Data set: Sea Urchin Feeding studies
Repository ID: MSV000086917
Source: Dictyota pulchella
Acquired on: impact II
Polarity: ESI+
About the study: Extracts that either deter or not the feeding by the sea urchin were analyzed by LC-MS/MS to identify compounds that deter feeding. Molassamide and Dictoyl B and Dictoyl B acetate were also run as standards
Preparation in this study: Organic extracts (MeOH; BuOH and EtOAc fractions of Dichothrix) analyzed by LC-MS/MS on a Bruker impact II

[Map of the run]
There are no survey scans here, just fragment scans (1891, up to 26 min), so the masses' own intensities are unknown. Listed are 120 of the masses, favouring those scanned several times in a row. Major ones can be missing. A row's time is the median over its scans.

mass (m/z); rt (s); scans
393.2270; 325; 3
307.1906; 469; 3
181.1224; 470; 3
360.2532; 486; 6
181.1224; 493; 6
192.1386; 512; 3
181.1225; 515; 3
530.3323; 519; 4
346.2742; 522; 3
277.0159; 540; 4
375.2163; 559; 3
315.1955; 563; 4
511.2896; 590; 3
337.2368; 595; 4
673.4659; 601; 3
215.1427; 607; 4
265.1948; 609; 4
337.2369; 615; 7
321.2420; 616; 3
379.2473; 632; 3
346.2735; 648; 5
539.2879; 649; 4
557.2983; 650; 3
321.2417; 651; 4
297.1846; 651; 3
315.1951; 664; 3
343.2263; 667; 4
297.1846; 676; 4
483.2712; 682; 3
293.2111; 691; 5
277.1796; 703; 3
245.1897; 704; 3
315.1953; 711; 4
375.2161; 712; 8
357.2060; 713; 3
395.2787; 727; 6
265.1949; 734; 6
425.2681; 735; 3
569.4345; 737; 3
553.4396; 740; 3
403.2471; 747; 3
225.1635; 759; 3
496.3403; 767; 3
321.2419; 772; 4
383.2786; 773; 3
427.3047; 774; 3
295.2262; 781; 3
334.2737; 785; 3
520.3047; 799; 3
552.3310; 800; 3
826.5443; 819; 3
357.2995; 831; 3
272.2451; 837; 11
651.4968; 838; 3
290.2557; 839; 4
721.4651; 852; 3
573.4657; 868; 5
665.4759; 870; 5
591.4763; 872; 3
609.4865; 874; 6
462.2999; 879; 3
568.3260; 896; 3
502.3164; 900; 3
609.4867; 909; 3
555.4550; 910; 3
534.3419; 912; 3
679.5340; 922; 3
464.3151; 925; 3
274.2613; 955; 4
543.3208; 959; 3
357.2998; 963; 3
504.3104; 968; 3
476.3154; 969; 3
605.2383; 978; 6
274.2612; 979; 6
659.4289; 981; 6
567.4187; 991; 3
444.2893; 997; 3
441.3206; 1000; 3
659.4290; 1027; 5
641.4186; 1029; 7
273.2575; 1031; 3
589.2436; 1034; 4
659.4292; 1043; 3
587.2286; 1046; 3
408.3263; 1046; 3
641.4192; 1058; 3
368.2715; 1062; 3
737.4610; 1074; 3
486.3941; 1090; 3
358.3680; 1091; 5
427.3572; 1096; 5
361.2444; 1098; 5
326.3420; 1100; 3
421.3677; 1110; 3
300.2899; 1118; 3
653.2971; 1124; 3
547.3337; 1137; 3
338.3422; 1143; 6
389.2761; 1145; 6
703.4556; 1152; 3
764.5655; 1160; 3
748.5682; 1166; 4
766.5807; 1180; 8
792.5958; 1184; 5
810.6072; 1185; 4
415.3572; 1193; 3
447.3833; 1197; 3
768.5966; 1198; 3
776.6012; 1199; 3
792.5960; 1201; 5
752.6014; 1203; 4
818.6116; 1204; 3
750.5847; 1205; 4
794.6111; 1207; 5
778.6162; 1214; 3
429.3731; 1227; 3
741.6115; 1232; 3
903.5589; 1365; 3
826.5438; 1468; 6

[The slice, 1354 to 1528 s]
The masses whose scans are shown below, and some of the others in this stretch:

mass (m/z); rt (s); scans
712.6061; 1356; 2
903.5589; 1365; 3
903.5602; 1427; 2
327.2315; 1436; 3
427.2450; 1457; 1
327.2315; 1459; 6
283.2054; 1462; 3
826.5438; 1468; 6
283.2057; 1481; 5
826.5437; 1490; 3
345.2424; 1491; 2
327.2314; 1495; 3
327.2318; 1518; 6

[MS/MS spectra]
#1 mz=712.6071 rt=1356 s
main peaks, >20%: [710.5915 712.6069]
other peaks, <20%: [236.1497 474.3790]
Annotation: Best ion formula, uncertain: C42H82NO7+.

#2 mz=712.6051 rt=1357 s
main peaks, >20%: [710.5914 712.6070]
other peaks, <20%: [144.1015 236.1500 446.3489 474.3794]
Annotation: DGTS 32:0, C42H81NO7, [M+H]+; DGTS or DGTA betaine lipid by its class-specific fragments.
Peak formulas, by exact mass: 712.6070 = precursor; 474.3794 = C26H52NO6+; 144.1015 = C7H14NO2+

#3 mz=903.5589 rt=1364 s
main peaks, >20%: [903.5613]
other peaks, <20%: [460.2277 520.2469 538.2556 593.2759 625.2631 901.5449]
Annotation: Best ion formula, uncertain: C55H75N4O7+. A better scan would help confirm this. (p = 0.63).
Structure candidates for C55H74N4O7 [M+H]+, most likely first: C=Cc1c(C)c2cc3nc(c4c5nc(cc6[nH]c(cc1[nH]2)c(C)c6CC)C(C)=C5C(=O)OC4(O)C(=O)OC)C(CCC(=O)OCC=C(C)CCCC(C)CCCC(C)CCCC(C)C)C3C, p=33%; other, p=67%
Peak formulas, by exact mass: 903.5613 = precursor; 625.2631 = C35H37N4O7+; 520.2469 = C34H34NO4+; 460.2277 = C32H30NO2+

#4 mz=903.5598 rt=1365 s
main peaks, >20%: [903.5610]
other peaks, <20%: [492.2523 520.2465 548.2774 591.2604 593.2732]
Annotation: Best ion formula, uncertain: C55H75N4O7+. A better scan would help confirm this. (p = 0.60).
Structure candidates for C55H74N4O7 [M+H]+, most likely first: C=Cc1c(C)c2cc3nc(c4c5nc(cc6[nH]c(cc1[nH]2)c(C)c6CC)C(C)=C5C(=O)OC4(O)C(=O)OC)C(CCC(=O)OCC=C(C)CCCC(C)CCCC(C)CCCC(C)C)C3C, p=33%; other, p=67%
Peak formulas, by exact mass: 903.5610 = precursor; 593.2732 = C35H37N4O5+; 548.2774 = C36H38NO4+; 520.2465 = C34H34NO4+; 492.2523 = C33H34NO3+

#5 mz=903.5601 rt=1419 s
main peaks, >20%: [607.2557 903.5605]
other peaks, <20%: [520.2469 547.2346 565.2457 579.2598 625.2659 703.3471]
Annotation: Ion C55H75N4O7+, likely [M+H]+ of C55H74N4O7; structure open. (p = 0.77).
Structure candidates for C55H74N4O7 [M+H]+, most likely first: C=Cc1c(C)c2cc3nc(c4c5nc(cc6[nH]c(cc1[nH]2)c(C)c6CC)C(C)=C5C(=O)OC4(O)C(=O)OC)C(CCC(=O)OCC=C(C)CCCC(C)CCCC(C)CCCC(C)C)C3C, p=29%; C=Cc1c(C)c2cc3nc(c4c5[nH]c(cc6nc(cc1[nH]2)C(CO)=C6CC)c(C)c5C(=O)C4(O)C(=O)OC)C(CCC(=O)OCC=C(C)CCCC(C)CCCC(C)CCCC(C)C)C3C (in silico), p=9%; other, p=62%
Peak formulas, by exact mass: 903.5605 = precursor; 703.3471 = C42H47N4O6+; 625.2659 = C35H37N4O7+; 607.2557 = C35H35N4O6+; 579.2598 = C34H35N4O5+; 565.2457 = C35H35NO6+•; 520.2469 = C34H34NO4+

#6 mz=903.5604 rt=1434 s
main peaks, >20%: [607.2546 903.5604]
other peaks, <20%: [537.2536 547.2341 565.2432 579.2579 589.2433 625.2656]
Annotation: Ion C55H75N4O7+, likely [M+H]+ of C55H74N4O7; structure open. (p = 0.77).
Structure candidates for C55H74N4O7 [M+H]+, most likely first: C=Cc1c(C)c2cc3nc(c4c5nc(cc6[nH]c(cc1[nH]2)c(C)c6CC)C(C)=C5C(=O)OC4(O)C(=O)OC)C(CCC(=O)OCC=C(C)CCCC(C)CCCC(C)CCCC(C)C)C3C, p=29%; C=Cc1c(C)c2cc3nc(c4c5[nH]c(cc6nc(cc1[nH]2)C(CO)=C6CC)c(C)c5C(=O)C4(O)C(=O)OC)C(CCC(=O)OCC=C(C)CCCC(C)CCCC(C)CCCC(C)C)C3C (in silico), p=9%; other, p=62%
Peak formulas, by exact mass: 903.5604 = precursor; 625.2656 = C35H37N4O7+; 607.2546 = C35H35N4O6+; 589.2433 = C35H33N4O5+; 579.2579 = C34H35N4O5+; 565.2432 = C33H33N4O5+

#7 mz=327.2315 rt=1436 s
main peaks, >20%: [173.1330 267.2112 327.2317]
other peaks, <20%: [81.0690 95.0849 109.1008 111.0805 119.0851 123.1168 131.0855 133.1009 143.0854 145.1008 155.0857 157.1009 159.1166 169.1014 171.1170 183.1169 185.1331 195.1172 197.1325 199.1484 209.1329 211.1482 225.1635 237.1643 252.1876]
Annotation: Composition C22H31O2+; not identified further. (p = 1.00).
Peak formulas, by exact mass: 327.2317 = precursor; 225.1635 = C17H21+ (loss of C5H10O2); 199.1484 = C15H19+ (loss of C7H12O2); 155.0857 = C12H11+ (loss of C10H20O2); 143.0854 = C11H11+ (loss of C11H20O2); 123.1168 = C9H15+; 119.0851 = C9H11+; 109.1008 = C8H13+; 95.0849 = C7H11+; 81.0690 = C6H9+

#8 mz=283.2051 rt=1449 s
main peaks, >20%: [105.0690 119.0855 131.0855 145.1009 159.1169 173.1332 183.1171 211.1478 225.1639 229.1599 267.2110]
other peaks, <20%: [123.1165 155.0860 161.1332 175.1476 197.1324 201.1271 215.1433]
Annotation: Composition C20H27O+; not identified further. (p = 1.00).
Peak formulas, by exact mass: 225.1639 = C17H21+ (loss of C3H6O); 215.1433 = C15H19O+ (loss of C5H8); 201.1271 = C14H17O+ (loss of C6H10); 175.1476 = C13H19+ (loss of C7H8O); 155.0860 = C12H11+ (loss of C8H16O); 123.1165 = C9H15+ (loss of C11H12O); 119.0855 = C9H11+ (loss of C11H16O); 105.0690 = C8H9+ (loss of C12H18O)

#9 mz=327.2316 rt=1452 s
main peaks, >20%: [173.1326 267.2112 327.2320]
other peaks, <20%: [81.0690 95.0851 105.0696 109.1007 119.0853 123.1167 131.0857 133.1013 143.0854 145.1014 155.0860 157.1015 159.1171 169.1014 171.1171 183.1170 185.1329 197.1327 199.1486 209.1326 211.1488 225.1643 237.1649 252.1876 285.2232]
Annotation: Composition C22H31O2+; not identified further.

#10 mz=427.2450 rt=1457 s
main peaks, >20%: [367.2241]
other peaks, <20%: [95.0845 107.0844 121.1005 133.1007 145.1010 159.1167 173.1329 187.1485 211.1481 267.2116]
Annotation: Ion C24H36NaO5+, likely [M+Na]+ of C24H36O5; structure open. (p = 0.92).
Peak formulas, by exact mass: 367.2241 = C22H32NaO3+ (loss of C2H4O2); 187.1485 = C14H19+

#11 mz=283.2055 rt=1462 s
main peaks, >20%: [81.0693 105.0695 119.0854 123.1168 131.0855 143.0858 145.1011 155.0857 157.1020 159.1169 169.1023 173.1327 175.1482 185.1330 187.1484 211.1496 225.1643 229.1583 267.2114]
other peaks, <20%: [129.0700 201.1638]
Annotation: Composition C20H27O+; not identified further. (p = 1.00).
Peak formulas, by exact mass: 229.1583 = C16H21O+ (loss of C4H6); 201.1638 = C15H21+ (loss of C5H6O); 187.1484 = C14H19+ (loss of C6H8O); 175.1482 = C13H19+ (loss of C7H8O); 155.0857 = C12H11+ (loss of C8H16O); 143.0858 = C11H11+ (loss of C9H16O); 129.0700 = C10H9+ (loss of C10H18O); 123.1168 = C9H15+ (loss of C11H12O); 119.0854 = C9H11+ (loss of C11H16O); 105.0695 = C8H9+ (loss of C12H18O); 81.0693 = C6H9+

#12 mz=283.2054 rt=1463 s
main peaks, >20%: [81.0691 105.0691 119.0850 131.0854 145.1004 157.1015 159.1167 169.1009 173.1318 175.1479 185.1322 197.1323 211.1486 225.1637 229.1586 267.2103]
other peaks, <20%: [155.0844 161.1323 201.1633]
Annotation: Composition C20H27O+; not identified further. (p = 1.00).
Peak formulas, by exact mass: 229.1586 = C16H21O+ (loss of C4H6); 225.1637 = C17H21+ (loss of C3H6O); 201.1633 = C15H21+ (loss of C5H6O); 175.1479 = C13H19+ (loss of C7H8O); 161.1323 = C12H17+ (loss of C8H10O); 155.0844 = C12H11+ (loss of C8H16O); 119.0850 = C9H11+ (loss of C11H16O); 105.0691 = C8H9+ (loss of C12H18O); 81.0691 = C6H9+

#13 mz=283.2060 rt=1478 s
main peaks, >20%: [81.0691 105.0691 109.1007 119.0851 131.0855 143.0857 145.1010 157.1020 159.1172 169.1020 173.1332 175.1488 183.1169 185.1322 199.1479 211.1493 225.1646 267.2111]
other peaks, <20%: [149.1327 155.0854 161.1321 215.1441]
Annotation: Composition C20H27O+; not identified further. (p = 1.00).
Peak formulas, by exact mass: 199.1479 = C15H19+ (loss of C5H8O); 161.1321 = C12H17+ (loss of C8H10O); 155.0854 = C12H11+ (loss of C8H16O); 149.1327 = C11H17+ (loss of C9H10O); 143.0857 = C11H11+ (loss of C9H16O); 119.0851 = C9H11+ (loss of C11H16O); 109.1007 = C8H13+ (loss of C12H14O); 105.0691 = C8H9+ (loss of C12H18O); 81.0691 = C6H9+

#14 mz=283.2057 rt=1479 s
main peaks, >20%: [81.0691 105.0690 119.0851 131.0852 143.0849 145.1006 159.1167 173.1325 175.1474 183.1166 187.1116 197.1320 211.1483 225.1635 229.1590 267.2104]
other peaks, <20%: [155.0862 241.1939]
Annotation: Composition C20H27O+; not identified further. (p = 1.00).
Peak formulas, by exact mass: 241.1939 = C18H25+ (loss of C2H2O); 229.1590 = C16H21O+ (loss of C4H6); 225.1635 = C17H21+ (loss of C3H6O); 187.1116 = C13H15O+ (loss of C7H12); 175.1474 = C13H19+ (loss of C7H8O); 143.0849 = C11H11+ (loss of C9H16O); 119.0851 = C9H11+ (loss of C11H16O); 105.0690 = C8H9+ (loss of C12H18O); 81.0691 = C6H9+

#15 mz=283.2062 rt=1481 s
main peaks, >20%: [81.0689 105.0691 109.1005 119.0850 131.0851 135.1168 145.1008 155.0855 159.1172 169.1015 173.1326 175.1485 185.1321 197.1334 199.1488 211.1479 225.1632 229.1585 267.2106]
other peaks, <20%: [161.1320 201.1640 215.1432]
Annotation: Composition C20H27O+; not identified further. (p = 1.00).
Peak formulas, by exact mass: 229.1585 = C16H21O+ (loss of C4H6); 225.1632 = C17H21+ (loss of C3H6O); 215.1432 = C15H19O+ (loss of C5H8); 201.1640 = C15H21+ (loss of C5H6O); 175.1485 = C13H19+ (loss of C7H8O); 161.1320 = C12H17+ (loss of C8H10O); 155.0855 = C12H11+ (loss of C8H16O); 119.0850 = C9H11+ (loss of C11H16O); 109.1005 = C8H13+ (loss of C12H14O); 105.0691 = C8H9+ (loss of C12H18O); 81.0689 = C6H9+

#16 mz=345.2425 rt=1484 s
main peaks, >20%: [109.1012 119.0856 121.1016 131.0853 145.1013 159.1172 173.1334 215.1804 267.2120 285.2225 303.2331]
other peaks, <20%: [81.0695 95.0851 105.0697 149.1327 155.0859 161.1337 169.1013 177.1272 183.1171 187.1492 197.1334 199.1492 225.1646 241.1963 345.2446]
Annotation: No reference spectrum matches. Formula: undetermined. By mass alone: 149.1327 C11H17+, 119.0856 C9H11+, 109.1012 C8H13+, 105.0697 C8H9+, 95.0851 C7H11+, 81.0695 C6H9+.

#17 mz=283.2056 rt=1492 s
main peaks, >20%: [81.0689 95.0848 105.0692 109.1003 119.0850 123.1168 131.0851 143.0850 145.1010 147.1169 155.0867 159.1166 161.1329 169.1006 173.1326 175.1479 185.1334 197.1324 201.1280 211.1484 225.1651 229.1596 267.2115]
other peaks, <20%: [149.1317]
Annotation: Composition C20H27O+; not identified further. (p = 1.00).
Peak formulas, by exact mass: 175.1479 = C13H19+ (loss of C7H8O); 161.1329 = C12H17+ (loss of C8H10O); 149.1317 = C11H17+ (loss of C9H10O); 143.0850 = C11H11+ (loss of C9H16O); 123.1168 = C9H15+ (loss of C11H12O); 119.0850 = C9H11+ (loss of C11H16O); 109.1003 = C8H13+ (loss of C12H14O); 105.0692 = C8H9+ (loss of C12H18O); 95.0848 = C7H11+ (loss of C13H16O); 81.0689 = C6H9+

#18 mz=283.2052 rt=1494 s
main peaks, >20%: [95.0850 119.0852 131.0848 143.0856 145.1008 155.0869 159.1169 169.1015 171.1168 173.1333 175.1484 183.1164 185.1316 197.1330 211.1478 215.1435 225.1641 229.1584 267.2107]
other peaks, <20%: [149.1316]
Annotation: Composition C20H27O+; not identified further. (p = 1.00).
Peak formulas, by exact mass: 229.1584 = C16H21O+ (loss of C4H6); 225.1641 = C17H21+ (loss of C3H6O); 175.1484 = C13H19+ (loss of C7H8O); 149.1316 = C11H17+ (loss of C9H10O); 143.0856 = C11H11+ (loss of C9H16O); 119.0852 = C9H11+ (loss of C11H16O); 95.0850 = C7H11+ (loss of C13H16O)

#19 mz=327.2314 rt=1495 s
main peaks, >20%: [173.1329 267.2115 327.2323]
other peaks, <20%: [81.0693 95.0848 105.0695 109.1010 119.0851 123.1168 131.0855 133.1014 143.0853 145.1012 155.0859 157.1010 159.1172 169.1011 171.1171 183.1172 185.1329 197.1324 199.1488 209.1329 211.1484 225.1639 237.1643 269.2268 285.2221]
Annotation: Composition C22H31O2+; not identified further. (p = 1.00).
Peak formulas, by exact mass: 327.2323 = precursor; 269.2268 = C20H29+ (loss of C2H2O2); 225.1639 = C17H21+ (loss of C5H10O2); 155.0859 = C12H11+ (loss of C10H20O2); 143.0853 = C11H11+ (loss of C11H20O2); 123.1168 = C9H15+; 119.0851 = C9H11+; 109.1010 = C8H13+; 105.0695 = C8H9+; 95.0848 = C7H11+; 81.0693 = C6H9+

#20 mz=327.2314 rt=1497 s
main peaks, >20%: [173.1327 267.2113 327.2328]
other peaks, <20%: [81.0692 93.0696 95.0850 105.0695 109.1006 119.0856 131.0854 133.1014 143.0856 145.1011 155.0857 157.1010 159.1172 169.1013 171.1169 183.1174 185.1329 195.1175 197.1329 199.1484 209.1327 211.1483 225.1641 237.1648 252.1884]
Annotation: Composition C22H31O2+; not identified further.

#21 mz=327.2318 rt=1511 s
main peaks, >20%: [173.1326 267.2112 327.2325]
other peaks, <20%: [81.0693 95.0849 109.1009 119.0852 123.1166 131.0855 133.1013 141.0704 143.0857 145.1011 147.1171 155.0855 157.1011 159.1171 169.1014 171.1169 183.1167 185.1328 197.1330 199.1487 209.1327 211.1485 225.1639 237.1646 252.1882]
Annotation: Composition C22H31O2+; not identified further. (p = 1.00).
Peak formulas, by exact mass: 327.2325 = precursor; 225.1639 = C17H21+ (loss of C5H10O2); 209.1327 = C16H17+ (loss of C6H14O2); 155.0855 = C12H11+ (loss of C10H20O2); 143.0857 = C11H11+ (loss of C11H20O2); 123.1166 = C9H15+; 119.0852 = C9H11+; 109.1009 = C8H13+; 95.0849 = C7H11+; 81.0693 = C6H9+

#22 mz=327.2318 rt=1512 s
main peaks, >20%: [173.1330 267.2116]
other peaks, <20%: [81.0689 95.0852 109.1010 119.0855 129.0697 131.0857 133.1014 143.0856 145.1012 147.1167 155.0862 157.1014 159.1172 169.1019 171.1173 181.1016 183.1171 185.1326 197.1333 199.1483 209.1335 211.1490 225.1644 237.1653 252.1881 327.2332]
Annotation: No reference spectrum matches. Formula: undetermined. By mass alone: 143.0856 C11H11+, 119.0855 C9H11+, 109.1010 C8H13+, 95.0852 C7H11+.

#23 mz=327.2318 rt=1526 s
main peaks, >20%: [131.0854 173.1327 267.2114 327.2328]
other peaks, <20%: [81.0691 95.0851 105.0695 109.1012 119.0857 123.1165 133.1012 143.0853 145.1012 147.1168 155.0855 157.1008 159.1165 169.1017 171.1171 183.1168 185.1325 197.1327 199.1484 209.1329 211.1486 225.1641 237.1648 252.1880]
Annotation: Composition C22H31O2+; not identified further. (p = 1.00).
Peak formulas, by exact mass: 327.2328 = precursor; 225.1641 = C17H21+ (loss of C5H10O2); 199.1484 = C15H19+ (loss of C7H12O2); 155.0855 = C12H11+ (loss of C10H20O2); 143.0853 = C11H11+ (loss of C11H20O2); 123.1165 = C9H15+; 119.0857 = C9H11+; 109.1012 = C8H13+; 105.0695 = C8H9+; 95.0851 = C7H11+; 81.0691 = C6H9+

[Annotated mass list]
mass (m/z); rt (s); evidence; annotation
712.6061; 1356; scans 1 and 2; DGTS 32:0, C42H81NO7 [M+H]+
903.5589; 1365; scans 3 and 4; tentatively C55H75N4O7+
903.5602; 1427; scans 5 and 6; probably C55H74N4O7 [M+H]+
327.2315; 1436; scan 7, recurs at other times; C22H31O2+ (perhaps background, or a peak's tail)
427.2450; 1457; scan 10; probably C24H36O5 [M+Na]+
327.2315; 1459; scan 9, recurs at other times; probably C22H31O2+ (perhaps background, or a peak's tail)
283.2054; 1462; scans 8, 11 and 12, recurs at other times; C20H27O+ (perhaps background, or a peak's tail)
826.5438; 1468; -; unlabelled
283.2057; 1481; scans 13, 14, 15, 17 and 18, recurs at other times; C20H27O+ (perhaps background, or a peak's tail)
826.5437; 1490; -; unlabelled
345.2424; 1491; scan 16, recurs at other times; unlabelled (perhaps background, or a peak's tail)
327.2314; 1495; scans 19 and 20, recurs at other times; C22H31O2+ (perhaps background, or a peak's tail)
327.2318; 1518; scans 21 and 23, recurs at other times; C22H31O2+ (perhaps background, or a peak's tail)